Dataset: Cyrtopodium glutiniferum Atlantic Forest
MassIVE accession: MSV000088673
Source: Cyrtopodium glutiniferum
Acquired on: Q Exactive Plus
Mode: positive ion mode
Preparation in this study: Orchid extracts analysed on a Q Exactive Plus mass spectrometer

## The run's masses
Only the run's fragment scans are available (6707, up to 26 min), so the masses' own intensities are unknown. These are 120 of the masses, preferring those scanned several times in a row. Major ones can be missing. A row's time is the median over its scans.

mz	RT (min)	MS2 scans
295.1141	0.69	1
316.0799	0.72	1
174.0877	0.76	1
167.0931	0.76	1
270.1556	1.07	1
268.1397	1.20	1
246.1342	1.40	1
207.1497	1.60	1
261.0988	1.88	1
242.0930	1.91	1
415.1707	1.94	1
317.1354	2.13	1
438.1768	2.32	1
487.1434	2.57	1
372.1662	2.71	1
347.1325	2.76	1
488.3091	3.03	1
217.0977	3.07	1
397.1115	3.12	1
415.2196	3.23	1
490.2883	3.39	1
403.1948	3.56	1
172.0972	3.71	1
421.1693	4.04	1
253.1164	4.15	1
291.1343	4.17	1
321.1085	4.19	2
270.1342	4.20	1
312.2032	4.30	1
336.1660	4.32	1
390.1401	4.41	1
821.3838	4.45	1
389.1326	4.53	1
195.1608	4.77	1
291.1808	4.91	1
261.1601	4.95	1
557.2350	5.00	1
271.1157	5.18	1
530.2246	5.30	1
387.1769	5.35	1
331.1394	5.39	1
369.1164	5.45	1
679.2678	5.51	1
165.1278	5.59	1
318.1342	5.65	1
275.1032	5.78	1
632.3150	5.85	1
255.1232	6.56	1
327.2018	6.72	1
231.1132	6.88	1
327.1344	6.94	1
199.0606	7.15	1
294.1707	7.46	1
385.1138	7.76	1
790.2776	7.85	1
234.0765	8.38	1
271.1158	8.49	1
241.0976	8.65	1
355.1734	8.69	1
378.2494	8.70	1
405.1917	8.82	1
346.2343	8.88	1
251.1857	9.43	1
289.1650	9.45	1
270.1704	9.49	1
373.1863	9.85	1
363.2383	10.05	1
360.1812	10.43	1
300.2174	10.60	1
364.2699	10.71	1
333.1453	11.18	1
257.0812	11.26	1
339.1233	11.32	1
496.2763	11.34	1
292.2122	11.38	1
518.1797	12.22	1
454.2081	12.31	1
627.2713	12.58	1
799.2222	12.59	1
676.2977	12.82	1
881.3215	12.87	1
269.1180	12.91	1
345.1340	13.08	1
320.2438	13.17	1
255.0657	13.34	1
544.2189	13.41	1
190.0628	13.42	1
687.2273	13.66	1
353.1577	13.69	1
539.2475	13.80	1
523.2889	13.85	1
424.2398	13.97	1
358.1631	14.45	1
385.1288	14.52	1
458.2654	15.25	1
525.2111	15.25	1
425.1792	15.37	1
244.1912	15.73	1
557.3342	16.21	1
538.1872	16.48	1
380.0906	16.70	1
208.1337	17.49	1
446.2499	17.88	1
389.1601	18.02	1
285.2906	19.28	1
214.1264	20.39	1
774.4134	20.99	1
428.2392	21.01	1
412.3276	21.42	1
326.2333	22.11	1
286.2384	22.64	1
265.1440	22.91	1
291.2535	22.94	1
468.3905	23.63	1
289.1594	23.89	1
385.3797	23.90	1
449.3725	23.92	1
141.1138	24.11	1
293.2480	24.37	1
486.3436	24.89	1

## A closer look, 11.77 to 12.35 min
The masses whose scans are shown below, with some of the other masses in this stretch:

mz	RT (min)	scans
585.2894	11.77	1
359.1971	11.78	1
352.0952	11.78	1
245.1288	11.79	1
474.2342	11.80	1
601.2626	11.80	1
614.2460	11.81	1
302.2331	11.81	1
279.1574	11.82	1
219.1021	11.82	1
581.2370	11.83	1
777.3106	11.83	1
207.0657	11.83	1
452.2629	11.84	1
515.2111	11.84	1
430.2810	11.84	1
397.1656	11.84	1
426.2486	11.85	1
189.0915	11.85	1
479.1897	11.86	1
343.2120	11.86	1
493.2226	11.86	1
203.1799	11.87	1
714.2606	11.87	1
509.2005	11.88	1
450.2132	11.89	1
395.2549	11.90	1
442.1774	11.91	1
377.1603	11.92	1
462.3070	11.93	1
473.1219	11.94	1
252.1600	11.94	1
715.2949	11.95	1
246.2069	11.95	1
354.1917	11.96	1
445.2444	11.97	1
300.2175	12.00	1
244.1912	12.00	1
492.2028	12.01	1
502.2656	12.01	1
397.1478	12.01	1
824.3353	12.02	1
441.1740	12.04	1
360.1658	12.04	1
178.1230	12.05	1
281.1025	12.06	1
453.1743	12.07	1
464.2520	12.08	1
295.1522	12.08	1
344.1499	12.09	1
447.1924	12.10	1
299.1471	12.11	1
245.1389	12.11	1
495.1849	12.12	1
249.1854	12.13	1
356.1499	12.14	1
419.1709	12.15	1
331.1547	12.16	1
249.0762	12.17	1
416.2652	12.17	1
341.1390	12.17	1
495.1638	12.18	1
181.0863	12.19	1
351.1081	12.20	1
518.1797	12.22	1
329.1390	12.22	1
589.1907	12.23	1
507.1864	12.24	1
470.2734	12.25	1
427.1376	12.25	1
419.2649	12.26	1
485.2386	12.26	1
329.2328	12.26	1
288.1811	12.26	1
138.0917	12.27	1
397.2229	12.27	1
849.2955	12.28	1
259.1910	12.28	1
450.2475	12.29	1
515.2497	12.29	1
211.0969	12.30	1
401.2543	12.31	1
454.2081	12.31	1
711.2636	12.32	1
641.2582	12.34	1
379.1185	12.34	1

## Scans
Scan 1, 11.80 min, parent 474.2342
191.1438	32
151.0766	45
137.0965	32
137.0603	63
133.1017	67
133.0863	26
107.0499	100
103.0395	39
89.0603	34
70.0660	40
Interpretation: Ranked ion formulas (unconfirmed): C22H36NO10+ 0.81. Assuming C22H36NO10+: fragments: 191.1438 C13H19O+, 151.0766 C9H11O2+, 137.0965 C9H13O+, 137.0603 C8H9O2+, 133.1017 C10H13+, 133.0863 C6H13O3+, 107.0499 C7H7O+, 103.0395 C4H7O3+, 89.0603 C4H9O2+.

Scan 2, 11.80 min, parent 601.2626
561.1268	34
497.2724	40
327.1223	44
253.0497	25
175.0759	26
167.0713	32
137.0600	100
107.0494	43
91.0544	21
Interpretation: Tentative composition C30H42NaO11+. This scan alone may not settle the call. Confidence 0.72.
Peaks:
- m/z 91.0544 C7H7+
- m/z 107.0494 C7H7O+
- m/z 137.0600 C8H9O2+
- m/z 167.0713 C9H11O3+
- m/z 175.0759 C11H11O2+
- m/z 327.1223 C17H20NaO5+

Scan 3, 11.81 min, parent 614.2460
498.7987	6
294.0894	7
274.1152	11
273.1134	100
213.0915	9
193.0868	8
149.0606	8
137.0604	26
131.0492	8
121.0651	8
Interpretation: Likely formula C28H36O14 ([M+NH4]+, ion C28H40NO14+). Confidence 0.97.
Peaks:
- m/z 121.0651 C8H9O+
- m/z 131.0492 C9H7O+
- m/z 137.0604 C8H9O2+
- m/z 149.0606 C9H9O2+
- m/z 193.0868 C11H13O3+
- m/z 213.0915 C14H13O2+
- m/z 273.1134 C16H17O4+

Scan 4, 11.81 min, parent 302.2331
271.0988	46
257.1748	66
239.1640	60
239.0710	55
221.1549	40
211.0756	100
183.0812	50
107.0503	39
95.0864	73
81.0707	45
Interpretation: Tentative composition C16H32NO4+. Confidence 0.59.
Peaks:
- m/z 81.0707 C6H9+
- m/z 95.0864 C7H11+
- m/z 107.0503 C7H7O+
- m/z 221.1549 C14H21O2+

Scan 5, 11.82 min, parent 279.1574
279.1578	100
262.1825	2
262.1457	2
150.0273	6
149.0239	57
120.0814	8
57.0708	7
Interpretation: By mass alone: 120.0814 C8H10N+. Ranked ion formulas (unconfirmed): C14H24NaO4+ 0.14.

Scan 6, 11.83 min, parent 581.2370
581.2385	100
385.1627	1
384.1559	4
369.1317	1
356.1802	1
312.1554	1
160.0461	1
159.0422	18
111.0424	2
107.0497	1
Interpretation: Tentatively COc1cc(CC(CO)C(CO)Cc2ccc(OC(CO)C(O)c3ccc(O)c(OC)c3)c(OC)c2)ccc1O (C30H38O10, [M+Na]+). Confidence 0.51. Class: Dibenzylbutane lignans.
Chance of each structure for C30H38O10 [M+Na]+:
- COc1cc(CC(CO)C(CO)Cc2ccc(OC(CO)C(O)c3ccc(O)c(OC)c3)c(OC)c2)ccc1O 0.51
- none of these 0.49
Peaks:
- m/z 111.0424 C4H8NaO2+
- m/z 159.0422 C8H8NaO2+
- m/z 384.1559 C20H25NaO6+•
- m/z 581.2385 C30H38NaO10+ precursor

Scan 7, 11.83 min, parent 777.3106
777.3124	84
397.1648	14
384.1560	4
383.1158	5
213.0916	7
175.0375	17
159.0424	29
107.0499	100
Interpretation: Tentative composition C40H50NaO14+. Confidence 0.59.
Chance of each structure for C40H50O14 [M+Na]+:
- COc1cc(C(O)C(CO)Oc2ccc(CC(CO)C(CO)Cc3ccc(OC(CO)C(O)c4ccc(O)c(OC)c4)c(OC)c3)cc2OC)ccc1O 0.06
- COc1cc(CC(CO)C(CO)Cc2ccc(OC(CO)C(O)c3ccc(OC(CO)C(O)c4ccc(O)c(OC)c4)c(OC)c3)c(OC)c2)ccc1O (in silico) 0.05
- COc1cc(CC(O)(CO)C(CO)Cc2ccc(O)c(OCOc3ccc(CC(CO)C(O)(CO)Cc4ccc(O)c(OC)c4)cc3OC)c2)ccc1O 0.04
- none of these 0.85
Peaks:
- m/z 107.0499 C7H7O+
- m/z 159.0424 C8H8NaO2+
- m/z 175.0375 C8H8NaO3+
- m/z 213.0916 C14H13O2+
- m/z 383.1158 C21H19O7+
- m/z 397.1648 C21H26NaO6+
- m/z 777.3124 C40H50NaO14+ precursor

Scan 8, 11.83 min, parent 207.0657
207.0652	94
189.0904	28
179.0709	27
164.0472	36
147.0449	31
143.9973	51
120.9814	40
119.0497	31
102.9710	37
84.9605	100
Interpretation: The ion is C11H11O4+.

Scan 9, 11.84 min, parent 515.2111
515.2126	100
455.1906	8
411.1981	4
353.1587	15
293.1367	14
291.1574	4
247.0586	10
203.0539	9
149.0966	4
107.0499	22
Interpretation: Likely formula C22H36O12 ([M+Na]+, ion C22H36NaO12+). Confidence 0.99.
Peaks:
- m/z 107.0499 C7H7O+
- m/z 149.0966 C10H13O+
- m/z 203.0539 C6H12NaO6+
- m/z 247.0586 C11H12NaO5+
- m/z 291.1574 C15H24NaO4+
- m/z 293.1367 C14H22NaO5+
- m/z 353.1587 C16H26NaO7+ (C6H10O5 lost)
- m/z 455.1906 C20H32NaO10+ (C2H4O2 lost)
- m/z 515.2126 C22H36NaO12+ precursor

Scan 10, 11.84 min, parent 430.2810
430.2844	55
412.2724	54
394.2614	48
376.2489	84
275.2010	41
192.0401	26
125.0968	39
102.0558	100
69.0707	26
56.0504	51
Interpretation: Likely formula C22H39NO7 ([M+H]+, ion C22H40NO7+). Confidence 0.71.
Peaks:
- m/z 56.0504 C3H6N+
- m/z 69.0707 C5H9+
- m/z 102.0558 C4H8NO2+
- m/z 125.0968 C8H13O+
- m/z 394.2614 C22H36NO5+ (2 H2O lost)
- m/z 412.2724 C22H38NO6+ (H2O lost)
- m/z 430.2844 C22H40NO7+ precursor

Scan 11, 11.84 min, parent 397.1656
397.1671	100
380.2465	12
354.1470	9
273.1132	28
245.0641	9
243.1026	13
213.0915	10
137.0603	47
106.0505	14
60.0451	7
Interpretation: By mass alone: 137.0603 C8H9O2+, 106.0505 C3H8NO3+, 60.0451 C2H6NO+.

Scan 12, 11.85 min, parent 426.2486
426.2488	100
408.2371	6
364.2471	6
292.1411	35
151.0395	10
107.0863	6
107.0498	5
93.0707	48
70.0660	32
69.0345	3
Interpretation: By mass alone: 151.0395 C8H7O3+, 107.0863 C8H11+, 107.0498 C7H7O+, 93.0707 C7H9+.

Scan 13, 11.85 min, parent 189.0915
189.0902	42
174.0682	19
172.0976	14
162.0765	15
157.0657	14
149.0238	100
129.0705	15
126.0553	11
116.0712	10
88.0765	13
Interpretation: Tentative composition C12H13O2+. Much of the strong signal is not assigned to this ion.

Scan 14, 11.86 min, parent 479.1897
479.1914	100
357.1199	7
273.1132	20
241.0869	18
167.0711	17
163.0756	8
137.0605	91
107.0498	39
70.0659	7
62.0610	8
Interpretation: Likely formula C22H32O10 ([M+Na]+, ion C22H32NaO10+). Another ion of the same compound would help confirm this. Confidence 0.78.
Peaks:
- m/z 107.0498 C7H7O+
- m/z 137.0605 C8H9O2+
- m/z 163.0756 C10H11O2+
- m/z 167.0711 C9H11O3+
- m/z 241.0869 C15H13O3+
- m/z 273.1132 C16H17O4+
- m/z 357.1199 C16H21O9+ (C6H11NaO lost)
- m/z 479.1914 C22H32NaO10+ precursor

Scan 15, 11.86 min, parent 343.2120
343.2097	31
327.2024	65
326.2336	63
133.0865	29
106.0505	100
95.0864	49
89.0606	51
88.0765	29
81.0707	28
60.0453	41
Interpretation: The ion is C18H31O6+. This scan alone may not settle the call.

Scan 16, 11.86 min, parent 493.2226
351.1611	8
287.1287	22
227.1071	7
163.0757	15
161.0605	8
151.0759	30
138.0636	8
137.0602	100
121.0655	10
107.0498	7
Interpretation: Tentative composition C29H33O7+. Confidence 0.81.
Peaks:
- m/z 107.0498 C7H7O+
- m/z 121.0655 C8H9O+
- m/z 137.0602 C8H9O2+
- m/z 151.0759 C9H11O2+
- m/z 161.0605 C10H9O2+
- m/z 163.0757 C10H11O2+
- m/z 227.1071 C15H15O2+
- m/z 287.1287 C17H19O4+
- m/z 351.1611 C22H23O4+ (C7H10O3 lost)

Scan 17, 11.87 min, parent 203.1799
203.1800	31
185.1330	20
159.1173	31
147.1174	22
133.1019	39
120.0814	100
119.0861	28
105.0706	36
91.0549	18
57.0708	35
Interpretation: Precursor loses C4H8 to 147.1174. By mass alone: 159.1173 C12H15+, 147.1174 C11H15+, 133.1019 C10H13+, 119.0861 C9H11+, 105.0706 C8H9+, 91.0549 C7H7+.

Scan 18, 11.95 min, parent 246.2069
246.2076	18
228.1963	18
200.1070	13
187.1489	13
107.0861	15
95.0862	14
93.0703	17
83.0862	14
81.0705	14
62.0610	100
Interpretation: Likely formula C13H27NO3 ([M+H]+, ion C13H28NO3+). Confidence 0.76.
Chance of each structure for C13H27NO3 [M+H]+:
- CCCCCCCCC(O)CC(=O)NCCO (in silico) 0.08
- CC(O)CCCCCCCCC(=O)NCCO (in silico) 0.07
- none of these 0.85
Peaks:
- m/z 62.0610 C2H8NO+ (C11H20O2 lost)
- m/z 81.0705 C6H9+
- m/z 83.0862 C6H11+ (C7H17NO3 lost)
- m/z 93.0703 C7H9+
- m/z 95.0862 C7H11+
- m/z 107.0861 C8H11+
- m/z 228.1963 C13H26NO2+ (H2O lost)
- m/z 246.2076 C13H28NO3+ precursor

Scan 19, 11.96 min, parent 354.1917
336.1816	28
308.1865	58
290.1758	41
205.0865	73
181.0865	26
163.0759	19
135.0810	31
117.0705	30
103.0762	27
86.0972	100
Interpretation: [M+H]+ of C18H27NO6; a weak lead is CCC(C)C(NC(=O)CC1CCC(=O)C1CC=CCC(=O)O)C(=O)O or something close to it. Confidence 0.51. Class: Carboxylic acids and derivatives.
Chance of each structure for C18H27NO6 [M+H]+:
- CCC(C)C(NC(=O)CC1CCC(=O)C1CC=CCC(=O)O)C(=O)O 0.38
- none of these 0.62
Peaks:
- m/z 86.0972 C5H12N+
- m/z 103.0762 C5H11O2+
- m/z 117.0705 C9H9+
- m/z 135.0810 C9H11O+
- m/z 163.0759 C10H11O2+ (C8H17NO4 lost)
- m/z 181.0865 C10H13O3+ (C8H15NO3 lost)
- m/z 205.0865 C12H13O3+ (C6H15NO3 lost)
- m/z 290.1758 C17H24NO3+ (CH2O2 + H2O lost)
- m/z 308.1865 C17H26NO4+ (CH2O2 lost)
- m/z 336.1816 C18H26NO5+ (H2O lost)

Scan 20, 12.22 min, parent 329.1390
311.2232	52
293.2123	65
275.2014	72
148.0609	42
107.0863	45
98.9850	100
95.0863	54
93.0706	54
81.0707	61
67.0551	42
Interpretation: The ion is C19H21O5+. Another ion of the same compound would help confirm this. Confidence 0.91.
Peaks:
- m/z 67.0551 C5H7+
- m/z 81.0707 C6H9+
- m/z 93.0706 C7H9+
- m/z 95.0863 C7H11+
- m/z 107.0863 C8H11+

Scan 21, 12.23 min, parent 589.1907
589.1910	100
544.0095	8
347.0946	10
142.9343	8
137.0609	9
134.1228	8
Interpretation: The ion is C27H34NaO13+. This scan alone may not settle the call.

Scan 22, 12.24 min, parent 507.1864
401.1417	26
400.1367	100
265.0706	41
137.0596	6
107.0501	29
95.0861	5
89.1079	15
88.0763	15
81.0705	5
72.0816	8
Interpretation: By mass alone: 107.0501 C7H7O+, 89.1079 C4H13N2+, 88.0763 C4H10NO+, 81.0705 C6H9+, 72.0816 C4H10N+.

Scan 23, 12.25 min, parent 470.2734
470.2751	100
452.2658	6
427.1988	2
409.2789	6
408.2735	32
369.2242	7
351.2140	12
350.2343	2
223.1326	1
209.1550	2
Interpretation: Likely formula C22H41NO8 ([M+Na]+, ion C22H41NNaO8+). Confidence 0.78.
Chance of each structure for C22H41NO8 [M+Na]+:
- CC(O)C(NC(=O)CCCCCCCCCCCOC1OC(C)C(O)CC1O)C(=O)O (in silico) 0.06
- CC(CCCCCCCCCC(=O)NC(C(=O)O)C(C)O)OC1OC(C)C(O)CC1O (in silico) 0.05
- none of these 0.89
Peaks:
- m/z 209.1550 C13H21O2+
- m/z 350.2343 C20H32NO4+
- m/z 408.2735 C21H39NNaO5+ (CH2O3 lost)
- m/z 470.2751 C22H41NNaO8+ precursor

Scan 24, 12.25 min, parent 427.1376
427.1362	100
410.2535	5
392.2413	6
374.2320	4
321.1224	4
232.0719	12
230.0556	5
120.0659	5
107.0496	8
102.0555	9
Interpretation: By mass alone: 120.0659 C4H10NO3+, 107.0496 C7H7O+, 102.0555 C4H8NO2+.

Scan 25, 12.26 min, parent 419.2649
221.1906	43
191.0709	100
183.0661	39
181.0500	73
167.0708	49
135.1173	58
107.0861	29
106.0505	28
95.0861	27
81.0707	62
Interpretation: Tentative composition C21H39O8+. Another ion of the same compound would help confirm this. Confidence 0.81.
Peaks:
- m/z 81.0707 C6H9+
- m/z 95.0861 C7H11+
- m/z 107.0861 C8H11+
- m/z 135.1173 C10H15+
- m/z 167.0708 C9H11O3+
- m/z 181.0500 C9H9O4+
- m/z 183.0661 C9H11O4+
- m/z 191.0709 C11H11O3+
- m/z 221.1906 C15H25O+ (C6H14O7 lost)

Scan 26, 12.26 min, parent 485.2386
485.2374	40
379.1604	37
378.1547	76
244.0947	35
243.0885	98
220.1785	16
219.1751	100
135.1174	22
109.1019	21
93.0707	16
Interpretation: Tentative composition C24H37O10+. The call may need more than this one scan. Confidence 0.66.
Peaks:
- m/z 93.0707 C7H9+
- m/z 109.1019 C8H13+
- m/z 135.1174 C10H15+
- m/z 219.1751 C15H23O+
- m/z 243.0885 C11H15O6+
- m/z 378.1547 C16H26O10+•
- m/z 485.2374 C24H37O10+ precursor

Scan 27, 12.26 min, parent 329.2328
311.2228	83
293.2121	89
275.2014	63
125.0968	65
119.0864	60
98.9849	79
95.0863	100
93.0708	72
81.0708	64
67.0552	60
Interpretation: A weak lead: FA 18:2;O3, C18H32O5, [M+H]+. Confidence 0.55.
Peaks:
- m/z 67.0552 C5H7+
- m/z 81.0708 C6H9+
- m/z 93.0708 C7H9+
- m/z 95.0863 C7H11+
- m/z 119.0864 C9H11+
- m/z 125.0968 C8H13O+
- m/z 275.2014 C18H27O2+ (3 H2O lost)
- m/z 293.2121 C18H29O3+ (2 H2O lost)
- m/z 311.2228 C18H31O4+ (H2O lost)

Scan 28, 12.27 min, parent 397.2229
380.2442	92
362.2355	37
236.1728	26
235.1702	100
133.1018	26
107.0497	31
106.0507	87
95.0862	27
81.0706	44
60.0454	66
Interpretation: Likely formula C21H32O7 ([M+H]+, ion C21H33O7+). This scan alone may not settle the call. Confidence 0.89.
Peaks:
- m/z 81.0706 C6H9+
- m/z 95.0862 C7H11+
- m/z 107.0497 C7H7O+
- m/z 133.1018 C10H13+
- m/z 235.1702 C15H23O2+ (C6H10O5 lost)

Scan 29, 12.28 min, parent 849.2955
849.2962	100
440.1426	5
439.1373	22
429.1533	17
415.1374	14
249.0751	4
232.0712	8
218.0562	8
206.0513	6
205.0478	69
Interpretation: Likely formula C42H50O17 ([M+Na]+, ion C42H50NaO17+). Confidence 0.72.
Peaks:
- m/z 205.0478 C9H10NaO4+
- m/z 218.0562 C10H11NaO4+•
- m/z 232.0712 C11H13NaO4+•
- m/z 249.0751 C11H14NaO5+
- m/z 429.1533 C21H26NaO8+
- m/z 849.2962 C42H50NaO17+ precursor

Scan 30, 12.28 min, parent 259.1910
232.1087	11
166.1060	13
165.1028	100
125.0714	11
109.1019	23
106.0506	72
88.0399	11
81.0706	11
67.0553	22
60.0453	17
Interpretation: Tentative composition C14H27O4+. Much of the strong signal is not assigned to this ion.

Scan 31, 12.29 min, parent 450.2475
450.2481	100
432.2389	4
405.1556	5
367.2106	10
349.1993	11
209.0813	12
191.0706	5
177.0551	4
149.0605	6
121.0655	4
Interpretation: Tentative composition C22H37NNaO7+. Another ion of the same compound would help confirm this. Confidence 0.72.
Peaks:
- m/z 121.0655 C8H9O+
- m/z 149.0605 C9H9O2+
- m/z 177.0551 C10H9O3+
- m/z 191.0706 C11H11O3+
- m/z 209.0813 C11H13O4+
- m/z 367.2106 C18H32NaO6+ (C4H5NO lost)
- m/z 432.2389 C22H35NNaO6+ (H2O lost)
- m/z 450.2481 C22H37NNaO7+ precursor

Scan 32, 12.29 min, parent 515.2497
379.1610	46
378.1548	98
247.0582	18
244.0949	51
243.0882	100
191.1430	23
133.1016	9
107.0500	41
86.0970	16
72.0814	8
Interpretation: Precursor loses C12H20O10 to 191.1430. By mass alone: 133.1016 C10H13+, 107.0500 C7H7O+, 86.0970 C5H12N+, 72.0814 C4H10N+.

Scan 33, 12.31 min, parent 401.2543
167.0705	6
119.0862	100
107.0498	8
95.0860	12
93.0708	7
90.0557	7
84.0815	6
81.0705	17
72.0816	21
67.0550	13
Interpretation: Tentative composition C21H37O7+. Confidence 0.65.
Peaks:
- m/z 67.0550 C5H7+
- m/z 81.0705 C6H9+
- m/z 93.0708 C7H9+
- m/z 95.0860 C7H11+
- m/z 107.0498 C7H7O+
- m/z 119.0862 C9H11+
- m/z 167.0705 C9H11O3+

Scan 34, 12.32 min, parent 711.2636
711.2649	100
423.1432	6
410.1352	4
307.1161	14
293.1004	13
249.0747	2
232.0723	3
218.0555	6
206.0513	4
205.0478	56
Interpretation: Likely formula C35H44O14 ([M+Na]+, ion C35H44NaO14+). Confidence 0.84.
Peaks:
- m/z 205.0478 C9H10NaO4+
- m/z 218.0555 C10H11NaO4+•
- m/z 249.0747 C11H14NaO5+
- m/z 293.1004 C13H18NaO6+
- m/z 307.1161 C14H20NaO6+
- m/z 423.1432 C22H24NaO7+
- m/z 711.2649 C35H44NaO14+ precursor

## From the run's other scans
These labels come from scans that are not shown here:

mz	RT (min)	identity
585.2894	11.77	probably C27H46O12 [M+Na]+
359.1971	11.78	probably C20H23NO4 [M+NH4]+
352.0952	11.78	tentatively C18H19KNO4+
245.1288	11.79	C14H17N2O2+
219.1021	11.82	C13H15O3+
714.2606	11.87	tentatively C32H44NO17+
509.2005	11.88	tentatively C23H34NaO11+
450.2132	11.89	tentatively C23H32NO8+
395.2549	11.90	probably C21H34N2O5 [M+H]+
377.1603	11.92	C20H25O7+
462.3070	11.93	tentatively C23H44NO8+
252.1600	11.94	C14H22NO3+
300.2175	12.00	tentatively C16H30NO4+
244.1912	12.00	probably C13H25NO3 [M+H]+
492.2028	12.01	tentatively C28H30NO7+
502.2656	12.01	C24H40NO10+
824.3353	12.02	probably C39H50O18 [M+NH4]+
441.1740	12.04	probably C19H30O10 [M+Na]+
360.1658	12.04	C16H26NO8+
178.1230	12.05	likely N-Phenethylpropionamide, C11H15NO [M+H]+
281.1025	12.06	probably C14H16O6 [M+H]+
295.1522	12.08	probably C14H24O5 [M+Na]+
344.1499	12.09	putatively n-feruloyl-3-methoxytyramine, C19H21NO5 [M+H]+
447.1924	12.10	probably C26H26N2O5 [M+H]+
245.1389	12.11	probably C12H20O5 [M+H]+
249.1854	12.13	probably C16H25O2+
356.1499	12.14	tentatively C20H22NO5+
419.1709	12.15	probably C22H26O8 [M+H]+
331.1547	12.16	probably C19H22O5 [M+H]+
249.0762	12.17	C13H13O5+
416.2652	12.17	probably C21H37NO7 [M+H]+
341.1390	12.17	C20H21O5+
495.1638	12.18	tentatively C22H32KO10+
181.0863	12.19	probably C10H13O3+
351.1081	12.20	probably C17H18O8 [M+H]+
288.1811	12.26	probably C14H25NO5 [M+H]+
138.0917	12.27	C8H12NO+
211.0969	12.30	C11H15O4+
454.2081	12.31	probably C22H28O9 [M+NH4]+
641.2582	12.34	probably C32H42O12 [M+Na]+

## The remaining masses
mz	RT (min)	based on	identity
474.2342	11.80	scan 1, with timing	probably [M+NH4]+ of the molecule that gives 479.1897 (C22H32O10)
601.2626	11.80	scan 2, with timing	tentatively C30H42NaO11+, though it may just be [M+K]+ of the molecule that gives 585.2894 (C27H46O12)
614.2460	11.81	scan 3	probably C28H36O14 [M+NH4]+
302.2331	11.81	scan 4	tentatively C16H32NO4+
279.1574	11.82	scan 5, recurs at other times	unknown (perhaps background, or a peak's tail)
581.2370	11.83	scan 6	tentatively COc1cc(CC(CO)C(CO)Cc2ccc(OC(CO)C(O)c3ccc(O)c(OC)c3)c(OC)c2)ccc1O, C30H38O10 [M+Na]+
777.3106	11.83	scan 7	tentatively C40H50NaO14+
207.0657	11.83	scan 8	probably C11H11O4+
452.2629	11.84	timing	probably [M+Na]+ of the molecule that gives 430.2810 (C22H39NO7)
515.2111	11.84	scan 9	probably C22H36O12 [M+Na]+
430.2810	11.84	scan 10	probably C22H39NO7 [M+H]+
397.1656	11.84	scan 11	unknown
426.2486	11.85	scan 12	unknown
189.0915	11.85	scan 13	tentatively C12H13O2+ (the spectrum may be mixed)
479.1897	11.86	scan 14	probably C22H32O10 [M+Na]+
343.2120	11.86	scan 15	probably C18H31O6+
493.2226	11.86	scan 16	tentatively C29H33O7+
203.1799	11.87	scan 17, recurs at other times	unknown (perhaps background, or a peak's tail)
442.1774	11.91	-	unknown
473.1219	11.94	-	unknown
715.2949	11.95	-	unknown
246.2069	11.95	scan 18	probably C13H27NO3 [M+H]+
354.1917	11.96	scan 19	tentatively CCC(C)C(NC(=O)CC1CCC(=O)C1CC=CCC(=O)O)C(=O)O or an isomer, C18H27NO6 [M+H]+
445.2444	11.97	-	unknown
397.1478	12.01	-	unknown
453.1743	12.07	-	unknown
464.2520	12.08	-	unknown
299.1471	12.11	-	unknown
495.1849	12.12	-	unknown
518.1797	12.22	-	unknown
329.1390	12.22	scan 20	probably C19H21O5+
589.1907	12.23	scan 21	probably C27H34NaO13+
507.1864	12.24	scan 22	unknown
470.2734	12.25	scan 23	probably C22H41NO8 [M+Na]+
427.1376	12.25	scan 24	unknown
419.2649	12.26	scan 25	tentatively C21H39O8+
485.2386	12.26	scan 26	tentatively C24H37O10+
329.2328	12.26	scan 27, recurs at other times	tentatively FA 18:2;O3, C18H32O5 [M+H]+ (perhaps background, or a peak's tail)
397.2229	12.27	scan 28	probably C21H32O7 [M+H]+
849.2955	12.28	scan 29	probably C42H50O17 [M+Na]+
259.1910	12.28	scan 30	tentatively C14H27O4+ (the spectrum may be mixed)
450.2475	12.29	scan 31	tentatively C22H37NNaO7+
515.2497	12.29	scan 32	unknown
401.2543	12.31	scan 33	tentatively C21H37O7+
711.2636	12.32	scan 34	probably C35H44O14 [M+Na]+
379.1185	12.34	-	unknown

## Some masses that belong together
- At 11.84 min, 2 masses probably come from one molecule, C22H39NO7: 430.2810 [M+H]+ and 452.2629 [M+Na]+.
- At 11.86 min, 2 masses probably come from one molecule, C22H32O10: 479.1897 [M+Na]+ and 474.2342 [M+NH4]+.